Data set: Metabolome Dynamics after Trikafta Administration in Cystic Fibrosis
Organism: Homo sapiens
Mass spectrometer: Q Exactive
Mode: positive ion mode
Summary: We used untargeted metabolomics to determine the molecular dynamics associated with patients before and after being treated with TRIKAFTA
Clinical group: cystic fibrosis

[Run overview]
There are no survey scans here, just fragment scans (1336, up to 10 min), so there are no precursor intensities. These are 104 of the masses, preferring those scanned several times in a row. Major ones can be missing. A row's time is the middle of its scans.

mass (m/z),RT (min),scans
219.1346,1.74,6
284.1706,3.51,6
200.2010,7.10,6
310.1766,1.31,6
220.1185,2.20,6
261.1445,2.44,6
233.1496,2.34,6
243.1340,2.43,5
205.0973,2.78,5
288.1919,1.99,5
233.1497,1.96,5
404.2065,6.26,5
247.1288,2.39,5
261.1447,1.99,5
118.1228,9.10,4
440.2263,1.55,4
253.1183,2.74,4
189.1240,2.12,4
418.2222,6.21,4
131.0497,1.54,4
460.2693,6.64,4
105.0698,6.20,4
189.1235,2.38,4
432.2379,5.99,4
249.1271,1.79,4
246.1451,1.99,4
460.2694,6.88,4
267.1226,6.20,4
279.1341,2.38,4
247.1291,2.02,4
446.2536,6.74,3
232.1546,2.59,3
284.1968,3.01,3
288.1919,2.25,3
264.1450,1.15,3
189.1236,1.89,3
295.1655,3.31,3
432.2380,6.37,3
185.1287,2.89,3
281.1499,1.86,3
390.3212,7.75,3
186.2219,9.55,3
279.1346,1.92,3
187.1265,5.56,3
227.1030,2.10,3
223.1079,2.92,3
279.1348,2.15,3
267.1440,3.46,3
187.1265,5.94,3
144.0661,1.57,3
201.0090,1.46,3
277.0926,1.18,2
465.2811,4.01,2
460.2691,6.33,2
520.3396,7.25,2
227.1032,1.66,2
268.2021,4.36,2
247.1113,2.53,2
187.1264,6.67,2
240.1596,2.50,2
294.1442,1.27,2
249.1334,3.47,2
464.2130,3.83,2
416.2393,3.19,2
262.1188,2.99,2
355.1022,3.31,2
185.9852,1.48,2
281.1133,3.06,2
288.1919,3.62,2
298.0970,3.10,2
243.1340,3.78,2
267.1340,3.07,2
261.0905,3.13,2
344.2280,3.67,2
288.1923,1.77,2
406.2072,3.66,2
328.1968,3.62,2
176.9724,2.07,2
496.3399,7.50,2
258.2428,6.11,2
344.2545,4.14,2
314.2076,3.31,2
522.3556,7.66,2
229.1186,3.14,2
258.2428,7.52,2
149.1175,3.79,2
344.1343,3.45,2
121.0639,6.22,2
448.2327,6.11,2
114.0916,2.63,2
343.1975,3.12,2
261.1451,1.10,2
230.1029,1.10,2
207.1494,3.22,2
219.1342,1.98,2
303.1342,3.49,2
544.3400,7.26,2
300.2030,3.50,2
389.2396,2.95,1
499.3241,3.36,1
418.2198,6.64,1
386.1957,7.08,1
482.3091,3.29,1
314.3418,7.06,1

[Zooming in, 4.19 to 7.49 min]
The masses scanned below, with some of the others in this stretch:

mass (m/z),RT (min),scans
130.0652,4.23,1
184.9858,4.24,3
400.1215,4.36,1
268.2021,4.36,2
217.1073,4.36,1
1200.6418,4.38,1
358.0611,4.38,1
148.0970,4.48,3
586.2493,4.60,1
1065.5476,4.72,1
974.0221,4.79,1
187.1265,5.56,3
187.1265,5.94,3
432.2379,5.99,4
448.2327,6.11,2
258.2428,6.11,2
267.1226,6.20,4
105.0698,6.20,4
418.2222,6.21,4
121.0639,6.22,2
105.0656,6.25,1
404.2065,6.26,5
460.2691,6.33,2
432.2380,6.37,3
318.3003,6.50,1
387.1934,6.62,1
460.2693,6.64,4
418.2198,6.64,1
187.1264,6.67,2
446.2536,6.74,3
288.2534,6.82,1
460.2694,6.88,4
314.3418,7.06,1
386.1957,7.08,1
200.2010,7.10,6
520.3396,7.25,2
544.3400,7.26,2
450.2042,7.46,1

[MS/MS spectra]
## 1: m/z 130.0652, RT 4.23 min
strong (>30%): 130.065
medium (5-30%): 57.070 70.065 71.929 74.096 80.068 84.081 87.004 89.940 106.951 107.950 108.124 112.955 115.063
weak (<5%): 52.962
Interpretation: The ion is C9H8N+. May be an in-source fragment.

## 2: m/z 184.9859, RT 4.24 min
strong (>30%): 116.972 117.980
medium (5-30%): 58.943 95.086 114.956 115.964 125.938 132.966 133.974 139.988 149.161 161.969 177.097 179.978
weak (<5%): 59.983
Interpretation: Likely inorganic or metal-containing ion.

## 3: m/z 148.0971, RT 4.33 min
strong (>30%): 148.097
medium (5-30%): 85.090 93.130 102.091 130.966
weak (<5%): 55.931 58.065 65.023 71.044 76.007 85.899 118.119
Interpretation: The ion is C6H14NO3+.

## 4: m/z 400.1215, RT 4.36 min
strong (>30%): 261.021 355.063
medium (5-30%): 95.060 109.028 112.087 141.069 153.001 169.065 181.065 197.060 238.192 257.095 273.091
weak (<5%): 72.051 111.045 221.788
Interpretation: Tentative composition C21H22NO5S+.
Annotated peaks: 355.063 C19H15O5S+ (C2H7N lost); 273.091 C19H13O2+; 261.021 C13H9O4S+; 257.095 C19H13O+; 197.060 C13H9O2+; 181.065 C13H9O+; 169.065 C12H9O+; 153.001 C7H5O2S+; 141.069 C11H9+; 111.045 C6H7O2+; 109.028 C6H5O2+

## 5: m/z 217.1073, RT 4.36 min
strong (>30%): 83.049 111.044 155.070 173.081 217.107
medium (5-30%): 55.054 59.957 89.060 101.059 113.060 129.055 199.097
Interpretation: Tentatively Lactone G (AA-DEG), O=C1CCCCC(=O)OCCOCCO1 (C10H16O5, [M+H]+).
Candidates for C10H16O5 [M+H]+, with the chance of each: Lactone G (AA-DEG), O=C1CCCCC(=O)OCCOCCO1: 61%; not listed: 39%
Annotated peaks: 217.107 precursor; 199.097 C10H15O4+ (H2O lost); 173.081 C8H13O4+ (C2H4O lost); 155.070 C8H11O3+ (C2H6O2 lost); 129.055 C6H9O3+ (C4H8O2 lost); 113.060 C6H9O2+; 111.044 C6H7O2+; 101.059 C5H9O2+; 89.060 C4H9O2+; 83.049 C5H7O+; 55.054 C4H7+

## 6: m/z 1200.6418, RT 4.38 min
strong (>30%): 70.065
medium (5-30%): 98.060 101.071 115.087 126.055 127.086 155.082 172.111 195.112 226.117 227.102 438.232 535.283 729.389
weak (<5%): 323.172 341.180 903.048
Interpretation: Tentative composition C59H86N13O14+.
Annotated peaks: 227.102 C10H15N2O4+; 226.117 C8H14N6O2+•; 195.112 C10H15N2O2+; 172.111 C12H14N+; 155.082 C7H11N2O2+; 127.086 C6H11N2O+; 126.055 C6H8NO2+; 115.087 C5H11N2O+; 101.071 C4H9N2O+; 98.060 C5H8NO+; 70.065 C4H8N+

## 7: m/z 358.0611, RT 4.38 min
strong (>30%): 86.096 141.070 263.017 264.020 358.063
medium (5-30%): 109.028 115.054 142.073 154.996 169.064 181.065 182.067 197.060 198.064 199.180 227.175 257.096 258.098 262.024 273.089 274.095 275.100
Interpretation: Likely metal adduct ion.

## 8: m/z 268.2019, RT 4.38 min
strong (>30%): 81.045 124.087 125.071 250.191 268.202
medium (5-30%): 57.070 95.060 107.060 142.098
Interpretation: Tentatively CCCCCCCC(=O)NC(CO)Cc1cnc[nH]1 (C14H25N3O2, [M+H]+). Class: Fatty Acyls.
Candidates for C14H25N3O2 [M+H]+, with the chance of each: CCCCCCCC(=O)NC(CO)Cc1cnc[nH]1: 64%; not listed: 36%
Annotated peaks: 268.202 precursor; 250.191 C14H24N3O+ (H2O lost); 142.098 C6H12N3O+; 125.071 C6H9N2O+; 124.087 C6H10N3+; 107.060 C6H7N2+; 95.060 C5H7N2+; 81.045 C4H5N2+; 57.070 C4H9+

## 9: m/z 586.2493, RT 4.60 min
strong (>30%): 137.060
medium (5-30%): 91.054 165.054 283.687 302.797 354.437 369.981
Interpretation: Tentative composition C27H40NO13+.
Annotated peaks: 165.054 C9H9O3+; 137.060 C8H9O2+; 91.054 C7H7+

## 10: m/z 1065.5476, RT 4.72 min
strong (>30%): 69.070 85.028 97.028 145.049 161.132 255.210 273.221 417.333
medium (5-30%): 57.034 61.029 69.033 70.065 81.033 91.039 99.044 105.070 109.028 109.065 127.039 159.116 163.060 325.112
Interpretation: Fragments with one fitting formula: 161.132 C12H17+, 159.116 C12H15+, 145.049 C6H9O4+, 127.039 C6H7O3+, 109.065 C7H9O+, 109.028 C6H5O2+, 105.070 C8H9+, 99.044 C5H7O2+, 97.028 C5H5O2+, 91.039 C3H7O3+, 85.028 C4H5O2+, 81.033 C5H5O+, 70.065 C4H8N+, 69.070 C5H9+, 69.033 C4H5O+, 61.029 C2H5O2+, 57.034 C3H5O+.

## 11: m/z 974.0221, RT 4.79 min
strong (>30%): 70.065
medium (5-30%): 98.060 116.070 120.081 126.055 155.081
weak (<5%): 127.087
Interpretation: Fragments with one fitting formula: 126.055 C6H8NO2+, 120.081 C8H10N+, 116.070 C5H10NO2+, 98.060 C5H8NO+, 70.065 C4H8N+.

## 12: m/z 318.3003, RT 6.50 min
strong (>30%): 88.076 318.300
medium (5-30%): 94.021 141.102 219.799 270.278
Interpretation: Likely formula C18H39NO3 ([M+H]+, ion C18H40NO3+).
Annotated peaks: 318.300 precursor; 270.278 C17H36NO+ (CH4O2 lost); 88.076 C4H10NO+

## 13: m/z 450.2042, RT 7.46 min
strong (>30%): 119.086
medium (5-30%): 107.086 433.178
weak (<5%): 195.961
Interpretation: Losses from the precursor: NH3 to 433.178. Fragments with one fitting formula: 119.086 C9H11+, 107.086 C8H11+.

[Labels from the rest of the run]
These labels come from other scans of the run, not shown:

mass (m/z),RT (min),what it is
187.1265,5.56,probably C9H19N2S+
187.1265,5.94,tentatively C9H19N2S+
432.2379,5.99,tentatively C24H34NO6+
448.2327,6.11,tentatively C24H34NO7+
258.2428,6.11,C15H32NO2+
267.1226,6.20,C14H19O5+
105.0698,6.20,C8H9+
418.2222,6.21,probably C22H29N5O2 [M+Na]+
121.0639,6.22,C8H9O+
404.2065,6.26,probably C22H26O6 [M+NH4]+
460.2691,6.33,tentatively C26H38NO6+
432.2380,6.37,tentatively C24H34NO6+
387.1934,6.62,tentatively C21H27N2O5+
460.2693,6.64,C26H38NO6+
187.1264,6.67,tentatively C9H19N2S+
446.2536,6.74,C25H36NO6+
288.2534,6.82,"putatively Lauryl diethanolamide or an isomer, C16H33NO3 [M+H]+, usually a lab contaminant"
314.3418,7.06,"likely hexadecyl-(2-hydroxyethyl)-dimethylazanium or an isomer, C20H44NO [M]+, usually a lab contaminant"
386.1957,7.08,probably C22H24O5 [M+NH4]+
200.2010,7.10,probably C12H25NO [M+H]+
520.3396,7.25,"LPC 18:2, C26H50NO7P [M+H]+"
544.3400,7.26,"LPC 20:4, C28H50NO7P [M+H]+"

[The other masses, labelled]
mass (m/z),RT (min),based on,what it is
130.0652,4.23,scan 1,probably C9H8N+
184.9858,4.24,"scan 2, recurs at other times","probably an inorganic or metal-containing ion (perhaps background, or a peak's tail)"
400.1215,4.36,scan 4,tentatively C21H22NO5S+
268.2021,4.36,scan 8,"tentatively CCCCCCCC(=O)NC(CO)Cc1cnc[nH]1, C14H25N3O2 [M+H]+"
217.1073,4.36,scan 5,"tentatively Lactone G (AA-DEG), C10H16O5 [M+H]+, usually a lab contaminant"
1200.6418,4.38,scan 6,tentatively C59H86N13O14+
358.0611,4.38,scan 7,probably a metal adduct ion
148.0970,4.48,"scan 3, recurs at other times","probably C6H14NO3+ (perhaps background, or a peak's tail)"
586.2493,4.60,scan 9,tentatively C27H40NO13+
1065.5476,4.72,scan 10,no label
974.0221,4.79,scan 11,no label
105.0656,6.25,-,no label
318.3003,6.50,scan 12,probably C18H39NO3 [M+H]+
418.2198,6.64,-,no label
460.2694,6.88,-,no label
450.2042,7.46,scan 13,no label